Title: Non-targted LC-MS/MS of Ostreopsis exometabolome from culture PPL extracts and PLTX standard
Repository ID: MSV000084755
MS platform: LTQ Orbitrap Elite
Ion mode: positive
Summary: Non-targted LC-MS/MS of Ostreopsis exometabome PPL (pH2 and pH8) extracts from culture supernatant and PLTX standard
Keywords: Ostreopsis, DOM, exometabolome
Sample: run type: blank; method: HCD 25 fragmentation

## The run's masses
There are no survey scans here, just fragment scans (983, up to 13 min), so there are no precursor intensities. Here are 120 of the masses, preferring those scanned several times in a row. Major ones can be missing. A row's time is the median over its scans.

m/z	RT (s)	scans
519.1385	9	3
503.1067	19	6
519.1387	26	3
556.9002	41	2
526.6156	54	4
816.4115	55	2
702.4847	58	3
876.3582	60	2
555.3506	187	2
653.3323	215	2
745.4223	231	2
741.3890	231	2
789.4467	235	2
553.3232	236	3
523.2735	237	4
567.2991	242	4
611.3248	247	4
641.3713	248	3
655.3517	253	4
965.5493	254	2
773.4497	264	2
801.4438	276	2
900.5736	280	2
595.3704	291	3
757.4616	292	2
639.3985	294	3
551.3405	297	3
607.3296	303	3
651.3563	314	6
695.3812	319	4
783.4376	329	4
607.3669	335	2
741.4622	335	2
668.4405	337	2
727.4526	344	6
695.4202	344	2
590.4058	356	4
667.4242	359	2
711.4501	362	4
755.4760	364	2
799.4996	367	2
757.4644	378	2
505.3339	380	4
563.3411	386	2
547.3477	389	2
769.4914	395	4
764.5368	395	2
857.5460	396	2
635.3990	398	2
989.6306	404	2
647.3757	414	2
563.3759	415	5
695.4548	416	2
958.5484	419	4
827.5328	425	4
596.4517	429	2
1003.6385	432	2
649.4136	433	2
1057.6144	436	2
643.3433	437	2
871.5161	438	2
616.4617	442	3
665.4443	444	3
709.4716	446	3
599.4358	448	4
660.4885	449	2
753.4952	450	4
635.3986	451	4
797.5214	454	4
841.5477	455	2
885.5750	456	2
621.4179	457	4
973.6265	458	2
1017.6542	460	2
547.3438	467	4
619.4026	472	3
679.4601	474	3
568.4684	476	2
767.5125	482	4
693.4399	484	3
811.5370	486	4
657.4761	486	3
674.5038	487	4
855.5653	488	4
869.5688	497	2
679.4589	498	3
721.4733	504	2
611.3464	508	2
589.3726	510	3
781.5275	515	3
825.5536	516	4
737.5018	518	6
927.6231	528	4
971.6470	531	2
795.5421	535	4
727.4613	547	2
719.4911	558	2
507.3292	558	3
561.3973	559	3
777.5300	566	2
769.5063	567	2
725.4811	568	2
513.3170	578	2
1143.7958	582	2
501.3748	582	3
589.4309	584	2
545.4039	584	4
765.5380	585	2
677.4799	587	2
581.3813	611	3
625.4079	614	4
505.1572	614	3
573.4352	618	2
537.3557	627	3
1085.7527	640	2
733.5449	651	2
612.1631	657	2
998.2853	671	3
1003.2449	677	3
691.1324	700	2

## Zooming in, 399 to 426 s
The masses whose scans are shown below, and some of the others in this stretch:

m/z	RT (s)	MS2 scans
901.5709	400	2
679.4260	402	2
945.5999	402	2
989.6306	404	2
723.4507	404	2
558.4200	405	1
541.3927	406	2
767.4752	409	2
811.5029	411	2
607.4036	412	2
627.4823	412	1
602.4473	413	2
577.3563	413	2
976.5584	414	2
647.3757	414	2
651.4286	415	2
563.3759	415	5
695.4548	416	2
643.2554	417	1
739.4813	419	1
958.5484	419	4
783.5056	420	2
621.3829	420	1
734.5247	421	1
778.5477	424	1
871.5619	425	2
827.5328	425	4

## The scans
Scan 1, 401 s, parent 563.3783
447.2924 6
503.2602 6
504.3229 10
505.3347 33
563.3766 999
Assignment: Likely PPG (9), CC(O)COC(C)COC(C)COC(C)COC(C)COC(C)COC(C)COC(C)COC(C)CO (C27H56O10, [M+Na]+). Likely class: Organooxygen compounds. Another ion of the same compound would help confirm this.
Peak formulas, by exact mass: 563.3766 = C27H56NaO10+ precursor | 447.2924 = C21H44NaO8+

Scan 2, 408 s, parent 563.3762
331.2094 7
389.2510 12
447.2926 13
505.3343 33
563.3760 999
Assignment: Ion formula probably C29H55O10+. A better scan would help confirm this.
Ranked candidates for C29H54O10 [M+H]+: CC1(COCC(CO)(COCC2(C)COC(C)(C)OC2)COCC2(C)COC(C)(C)OC2)COC(C)(C)OC1: 24% | other: 76%
Peak formulas, by exact mass: 563.3760 = C29H55O10+ precursor | 505.3343 = C26H49O9+ | 447.2926 = C23H43O8+ | 389.2510 = C20H37O7+ | 331.2094 = C17H31O6+

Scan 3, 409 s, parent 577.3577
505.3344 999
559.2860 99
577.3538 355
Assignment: Ion formula probably C27H54NaO11+. A better scan would help confirm this.
Ranked candidates for C27H54O11 [M+Na]+: CCCCCCCCOCCOCCOCCOCCOCCOCCOCCOCCOCCC(=O)O: 32% | other: 68%

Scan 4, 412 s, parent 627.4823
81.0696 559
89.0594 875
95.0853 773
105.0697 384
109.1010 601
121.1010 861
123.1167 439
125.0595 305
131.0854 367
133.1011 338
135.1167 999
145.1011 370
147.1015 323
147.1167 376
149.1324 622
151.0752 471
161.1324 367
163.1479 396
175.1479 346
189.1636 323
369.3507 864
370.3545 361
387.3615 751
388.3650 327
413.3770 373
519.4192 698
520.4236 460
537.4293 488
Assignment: Likely formula C36H66O8 ([M+H]+, ion C36H67O8+).
Peak formulas, by exact mass: 537.4293 = C36H57O3+ | 387.3615 = C27H47O+ | 189.1636 = C14H21+ | 175.1479 = C13H19+ | 163.1479 = C12H19+ | 161.1324 = C12H17+ | 151.0752 = C9H11O2+ | 149.1324 = C11H17+ | 147.1167 = C11H15+ | 147.1015 = C7H15O3+ | 145.1011 = C11H13+ | 135.1167 = C10H15+ | 133.1011 = C10H13+ | 131.0854 = C10H11+ | 125.0595 = C7H9O2+ | 123.1167 = C9H15+ | 121.1010 = C9H13+ | 109.1010 = C8H13+ | 105.0697 = C8H9+ | 95.0853 = C7H11+ | 81.0696 = C6H9+

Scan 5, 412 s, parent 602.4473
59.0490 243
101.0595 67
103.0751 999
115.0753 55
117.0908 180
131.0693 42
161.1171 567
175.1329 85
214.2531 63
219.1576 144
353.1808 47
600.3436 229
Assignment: Likely formula C29H60O11 ([M+NH4]+, ion C29H64NO11+).
Ranked candidates for C29H60O11 [M+NH4]+: CC(O)COC(C)COC(C)COC(C)COC(C)COC(C)COC(C)COC(C)COC(C)COCCO (in silico): 9% | CCOCC(O)COC(C)COC(C)COC(C)COC(C)COC(C)COC(C)COC(C)COC(C)CO: 4% | other: 87%
Peak formulas, by exact mass: 219.1576 = C11H23O4+ | 214.2531 = C14H32N+ | 175.1329 = C9H19O3+ | 161.1171 = C8H17O3+ | 131.0693 = C6H11O3+ | 117.0908 = C6H13O2+ | 115.0753 = C6H11O2+ | 103.0751 = C5H11O2+ | 101.0595 = C5H9O2+ | 59.0490 = C3H7O+

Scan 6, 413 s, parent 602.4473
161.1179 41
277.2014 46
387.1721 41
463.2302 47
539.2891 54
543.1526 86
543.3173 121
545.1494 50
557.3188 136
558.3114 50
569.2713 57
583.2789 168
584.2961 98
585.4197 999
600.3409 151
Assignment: Likely formula C29H60O11 ([M+NH4]+, ion C29H64NO11+). Likely class: Organooxygen compounds. A better scan would help confirm this.
Ranked candidates for C29H60O11 [M+NH4]+: CC(O)COC(C)COC(C)COC(C)COC(C)COC(C)COC(C)COC(C)COC(C)COCCO (in silico): 8% | CCOCC(O)COC(C)COC(C)COC(C)COC(C)COC(C)COC(C)COC(C)COC(C)CO: 4% | other: 88%
Peak formulas, by exact mass: 585.4197 = C29H61O11+ | 277.2014 = C14H29O5+ | 161.1179 = C8H17O3+

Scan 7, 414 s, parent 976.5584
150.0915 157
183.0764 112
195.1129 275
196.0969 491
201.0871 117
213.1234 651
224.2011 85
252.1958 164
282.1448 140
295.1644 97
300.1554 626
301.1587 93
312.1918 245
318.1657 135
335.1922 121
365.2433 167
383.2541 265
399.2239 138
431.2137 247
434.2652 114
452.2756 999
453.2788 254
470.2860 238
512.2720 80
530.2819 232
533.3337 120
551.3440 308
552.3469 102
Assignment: Ion formula probably C48H78N7O14+. Another ion of the same compound would help confirm this.
Peak formulas, by exact mass: 399.2239 = C18H31N4O6+ | 335.1922 = C13H27N4O6+ | 295.1644 = C15H23N2O4+ | 252.1958 = C15H26NO2+ | 224.2011 = C14H26NO+ | 213.1234 = C10H17N2O3+ | 196.0969 = C10H14NO3+ | 195.1129 = C10H15N2O2+ | 183.0764 = C8H11N2O3+ | 150.0915 = C9H12NO+

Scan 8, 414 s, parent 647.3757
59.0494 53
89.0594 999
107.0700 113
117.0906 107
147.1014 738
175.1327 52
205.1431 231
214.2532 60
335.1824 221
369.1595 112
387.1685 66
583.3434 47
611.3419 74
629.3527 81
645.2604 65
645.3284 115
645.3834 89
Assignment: By mass alone: 147.1014 C7H15O3+, 107.0700 C4H11O3+, 89.0594 C4H9O2+, 59.0494 C3H7O+. Commonly read as 89.0594 (polyethylene glycol unit), though other structures fit. No formula scored well. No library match.

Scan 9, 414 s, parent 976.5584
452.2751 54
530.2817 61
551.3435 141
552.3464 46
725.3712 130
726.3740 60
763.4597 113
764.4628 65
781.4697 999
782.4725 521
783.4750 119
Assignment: Ion formula probably C48H78N7O14+. Another ion of the same compound would help confirm this.

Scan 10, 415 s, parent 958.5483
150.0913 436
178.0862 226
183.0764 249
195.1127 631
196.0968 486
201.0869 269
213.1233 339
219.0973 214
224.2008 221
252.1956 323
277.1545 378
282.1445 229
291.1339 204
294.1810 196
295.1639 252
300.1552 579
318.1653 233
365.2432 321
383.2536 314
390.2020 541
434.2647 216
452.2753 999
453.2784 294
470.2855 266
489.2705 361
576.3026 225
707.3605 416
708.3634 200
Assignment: [M+H]+ of C48H75N7O13; a weak lead is Thalabetaospiramide A, CCCCCCC=CCC(=O)NC(CO)C(=O)NC(C(=O)NC(CO)C(O)CC(=O)NC(C(=O)NC1C=CC(=O)NC(C(C)C)C(=O)N(C)C(Cc2ccc(O)cc2)C(=O)OC1)C(C)C)C(C)C or something close to it. Likely class: Peptidomimetics.
Ranked candidates for C48H75N7O13 [M+H]+: Thalabetaospiramide A, CCCCCCC=CCC(=O)NC(CO)C(=O)NC(C(=O)NC(CO)C(O)CC(=O)NC(C(=O)NC1C=CC(=O)NC(C(C)C)C(=O)N(C)C(Cc2ccc(O)cc2)C(=O)OC1)C(C)C)C(C)C: 10% | other: 90%
Peak formulas, by exact mass: 295.1639 = C15H23N2O4+ | 294.1810 = C15H24N3O3+ | 277.1545 = C15H21N2O3+ | 252.1956 = C15H26NO2+ | 224.2008 = C14H26NO+ | 219.0973 = C8H15N2O5+ | 213.1233 = C10H17N2O3+ | 201.0869 = C8H13N2O4+ | 196.0968 = C10H14NO3+ | 195.1127 = C10H15N2O2+ | 183.0764 = C8H11N2O3+ | 178.0862 = C10H12NO2+ | 150.0913 = C9H12NO+

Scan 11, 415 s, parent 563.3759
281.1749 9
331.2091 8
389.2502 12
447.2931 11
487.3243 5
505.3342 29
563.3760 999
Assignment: Likely PPG (9), CC(O)COC(C)COC(C)COC(C)COC(C)COC(C)COC(C)COC(C)COC(C)CO (C27H56O10, [M+Na]+). Likely class: Organooxygen compounds. Another ion of the same compound would help confirm this.
Peak formulas, by exact mass: 563.3760 = C27H56NaO10+ precursor | 447.2931 = C21H44NaO8+ | 389.2502 = C18H38NaO7+ | 331.2091 = C15H32NaO6+ | 281.1749 = C16H25O4+

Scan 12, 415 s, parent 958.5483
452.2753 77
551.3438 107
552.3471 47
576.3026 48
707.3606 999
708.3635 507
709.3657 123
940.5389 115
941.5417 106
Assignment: Likely formula C48H75N7O13 ([M+H]+, ion C48H76N7O13+). A better scan would help confirm this.
Peak formulas, by exact mass: 941.5417 = C48H75N7O12+• | 940.5389 = C48H74N7O12+ | 708.3635 = C39H52N2O10+•

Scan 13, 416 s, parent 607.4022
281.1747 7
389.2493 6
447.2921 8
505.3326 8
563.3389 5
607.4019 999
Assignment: Elutes with scan 5, and the two masses fit one molecule, C29H60O11, as [M+NH4]+ there and [M+Na]+ here. The ion is then C29H60NaO11+.
Peak formulas, by exact mass: 607.4019 = C29H60NaO11+ precursor | 563.3389 = C26H52NaO11+ | 505.3326 = C24H50NaO9+ | 447.2921 = C21H44NaO8+ | 389.2493 = C18H38NaO7+ | 281.1747 = C16H25O4+

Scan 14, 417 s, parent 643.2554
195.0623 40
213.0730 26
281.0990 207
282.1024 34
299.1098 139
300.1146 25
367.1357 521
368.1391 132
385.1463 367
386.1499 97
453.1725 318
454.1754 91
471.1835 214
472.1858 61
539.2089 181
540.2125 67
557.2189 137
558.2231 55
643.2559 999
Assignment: Likely CC(O)CC(=O)OC(C)CC(=O)OC(C)CC(=O)OC(C)CC(=O)OC(C)CC(=O)OC(C)CC(=O)OC(C)CC(=O)O (C28H44O15, [M+Na]+). Likely class: Carboxylic acids and derivatives.
Ranked candidates for C28H44O15 [M+Na]+: CC(O)CC(=O)OC(C)CC(=O)OC(C)CC(=O)OC(C)CC(=O)OC(C)CC(=O)OC(C)CC(=O)OC(C)CC(=O)O: 78% | other: 22%
Peak formulas, by exact mass: 643.2559 = C28H44NaO15+ precursor | 557.2189 = C24H38NaO13+ | 385.1463 = C16H26NaO9+ | 367.1357 = C16H24NaO8+ | 299.1098 = C12H20NaO7+ | 281.0990 = C12H18NaO6+ | 213.0730 = C8H14NaO5+ | 195.0623 = C8H12NaO4+

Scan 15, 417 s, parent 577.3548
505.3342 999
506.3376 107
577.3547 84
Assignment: Likely formula C27H54O11 ([M+Na]+, ion C27H54NaO11+). A better scan would help confirm this.
Ranked candidates for C27H54O11 [M+Na]+: CCCCCCCCOCCOCCOCCOCCOCCOCCOCCOCCOCCC(=O)O: 41% | other: 59%

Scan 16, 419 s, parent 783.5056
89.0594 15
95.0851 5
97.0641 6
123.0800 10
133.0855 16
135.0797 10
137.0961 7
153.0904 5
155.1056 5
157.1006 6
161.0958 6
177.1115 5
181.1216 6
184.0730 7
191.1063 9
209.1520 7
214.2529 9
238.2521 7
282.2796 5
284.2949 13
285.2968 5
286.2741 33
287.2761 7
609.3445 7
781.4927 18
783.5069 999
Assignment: By mass alone: 157.1006 C12H13+, 137.0961 C9H13O+, 95.0851 C7H11+, 89.0594 C4H9O2+. Commonly read as 89.0594 (polyethylene glycol unit), though other structures fit. No formula scored well. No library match.

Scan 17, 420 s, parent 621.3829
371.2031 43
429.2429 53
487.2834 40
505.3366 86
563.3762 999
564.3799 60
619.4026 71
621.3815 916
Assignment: Ion formula probably C29H58NaO12+.
Ranked candidates for C29H58O12 [M+Na]+: CC(O)COC(C)COC(C)COC(C)COC(C)COC(C)COC(C)COC(C)COC(C)COCC(=O)O (in silico): 9% | CC(CO)OCC(C)OCC(C)OCC(C)OCC(C)OCC(C)OCC(C)OCC(C)OCC(C)OCC(=O)O (in silico): 5% | other: 86%
Peak formulas, by exact mass: 621.3815 = C29H58NaO12+ precursor | 505.3366 = C26H49O9+ | 371.2031 = C17H32NaO7+

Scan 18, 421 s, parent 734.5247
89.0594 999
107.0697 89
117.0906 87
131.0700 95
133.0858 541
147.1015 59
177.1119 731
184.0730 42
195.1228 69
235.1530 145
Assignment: Likely formula C35H72O14 ([M+NH4]+, ion C35H76NO14+).
Ranked candidates for C35H72O14 [M+NH4]+: CC(CO)OCC(C)OCC(C)OCC(C)OCC(C)OCC(C)OCC(C)OCC(C)OCC(C)OCCOCCOCCOCCO (in silico): 14% | CCCCCCCCCOCCOCCOCCOCCOCCOCCOCCOCCOCCOCCOCCOCCOCCO: 5% | other: 81%
Peak formulas, by exact mass: 235.1530 = C11H23O5+ | 195.1228 = C8H19O5+ | 177.1119 = C8H17O4+ | 147.1015 = C7H15O3+ | 133.0858 = C6H13O3+ | 131.0700 = C6H11O3+ | 117.0906 = C6H13O2+ | 107.0697 = C4H11O3+ | 89.0594 = C4H9O2+

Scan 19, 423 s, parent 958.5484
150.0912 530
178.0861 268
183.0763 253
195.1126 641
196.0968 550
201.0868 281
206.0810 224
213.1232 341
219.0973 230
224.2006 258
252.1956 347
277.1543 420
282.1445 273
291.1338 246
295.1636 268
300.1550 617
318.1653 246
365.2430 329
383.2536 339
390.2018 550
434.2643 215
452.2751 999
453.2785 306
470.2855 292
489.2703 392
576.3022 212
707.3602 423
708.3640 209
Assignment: [M+H]+ of C48H75N7O13; a weak lead is Thalabetaospiramide A, CCCCCCC=CCC(=O)NC(CO)C(=O)NC(C(=O)NC(CO)C(O)CC(=O)NC(C(=O)NC1C=CC(=O)NC(C(C)C)C(=O)N(C)C(Cc2ccc(O)cc2)C(=O)OC1)C(C)C)C(C)C or something close to it.
Ranked candidates for C48H75N7O13 [M+H]+: Thalabetaospiramide A, CCCCCCC=CCC(=O)NC(CO)C(=O)NC(C(=O)NC(CO)C(O)CC(=O)NC(C(=O)NC1C=CC(=O)NC(C(C)C)C(=O)N(C)C(Cc2ccc(O)cc2)C(=O)OC1)C(C)C)C(C)C: 10% | other: 90%
Peak formulas, by exact mass: 277.1543 = C15H21N2O3+ | 252.1956 = C15H26NO2+ | 224.2006 = C14H26NO+ | 219.0973 = C8H15N2O5+ | 213.1232 = C10H17N2O3+ | 206.0810 = C11H12NO3+ | 201.0868 = C8H13N2O4+ | 196.0968 = C10H14NO3+ | 195.1126 = C10H15N2O2+ | 183.0763 = C8H11N2O3+ | 178.0861 = C10H12NO2+ | 150.0912 = C9H12NO+

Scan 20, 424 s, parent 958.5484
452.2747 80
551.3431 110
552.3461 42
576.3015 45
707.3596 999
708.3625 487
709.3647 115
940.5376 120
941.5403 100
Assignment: Likely formula C48H75N7O13 ([M+H]+, ion C48H76N7O13+). A better scan would help confirm this.
Peak formulas, by exact mass: 940.5376 = C48H74N7O12+

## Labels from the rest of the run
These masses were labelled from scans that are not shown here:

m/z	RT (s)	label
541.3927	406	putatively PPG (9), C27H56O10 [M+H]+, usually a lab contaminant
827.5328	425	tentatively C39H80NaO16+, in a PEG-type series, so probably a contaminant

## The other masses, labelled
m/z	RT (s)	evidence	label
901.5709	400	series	likely an ethoxylated polymer, in a series with steps of C2H4O
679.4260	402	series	likely an ethoxylated polymer, in a series with steps of C2H4O
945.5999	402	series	likely an ethoxylated polymer, in a series with steps of C2H4O
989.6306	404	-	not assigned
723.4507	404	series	likely an ethoxylated polymer, in a series with steps of C2H4O
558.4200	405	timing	probably [M+NH4]+ of the molecule that gives 541.3927 (putatively PPG (9)), usually a lab contaminant
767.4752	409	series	likely an ethoxylated polymer, in a series with steps of C2H4O
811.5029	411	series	likely an ethoxylated polymer, in a series with steps of C2H4O
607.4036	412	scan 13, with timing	probably [M+Na]+ of the molecule that gives 602.4473 (C29H60O11)
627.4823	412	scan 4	probably C36H66O8 [M+H]+
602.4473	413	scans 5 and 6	probably C29H60O11 [M+NH4]+
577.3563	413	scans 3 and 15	probably C27H54O11 [M+Na]+
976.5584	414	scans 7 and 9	tentatively C48H78N7O14+
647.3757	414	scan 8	not assigned
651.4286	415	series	likely an ethoxylated polymer, in a series with steps of C2H4O
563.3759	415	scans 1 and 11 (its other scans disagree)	likely PPG (9), C27H56O10 [M+Na]+, usually a lab contaminant
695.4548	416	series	likely an ethoxylated polymer, in a series with steps of C2H4O
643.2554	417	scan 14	likely CC(O)CC(=O)OC(C)CC(=O)OC(C)CC(=O)OC(C)CC(=O)OC(C)CC(=O)OC(C)CC(=O)OC(C)CC(=O)O, C28H44O15 [M+Na]+, usually a lab contaminant
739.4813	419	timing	probably [M+Na]+ of the molecule that gives 734.5247 (C35H72O14)
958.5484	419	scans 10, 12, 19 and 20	tentatively Thalabetaospiramide A or an isomer, C48H75N7O13 [M+H]+
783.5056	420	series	likely an ethoxylated polymer, in a series with steps of C2H4O
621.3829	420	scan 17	tentatively C29H58NaO12+
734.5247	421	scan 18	probably C35H72O14 [M+NH4]+
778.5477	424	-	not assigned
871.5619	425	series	likely an ethoxylated polymer, in a series with steps of C2H4O

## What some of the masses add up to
- At 406 s, 2 masses probably come from one molecule, putatively PPG (9) (C27H56O10), usually a lab contaminant: 541.3927 [M+H]+ and 558.4200 [M+NH4]+.
- At 413 s, 2 masses probably come from one molecule, C29H60O11: 602.4473 [M+NH4]+ and 607.4036 [M+Na]+.
- At 421 s, 2 masses probably come from one molecule, C35H72O14: 734.5247 [M+NH4]+ and 739.4813 [M+Na]+.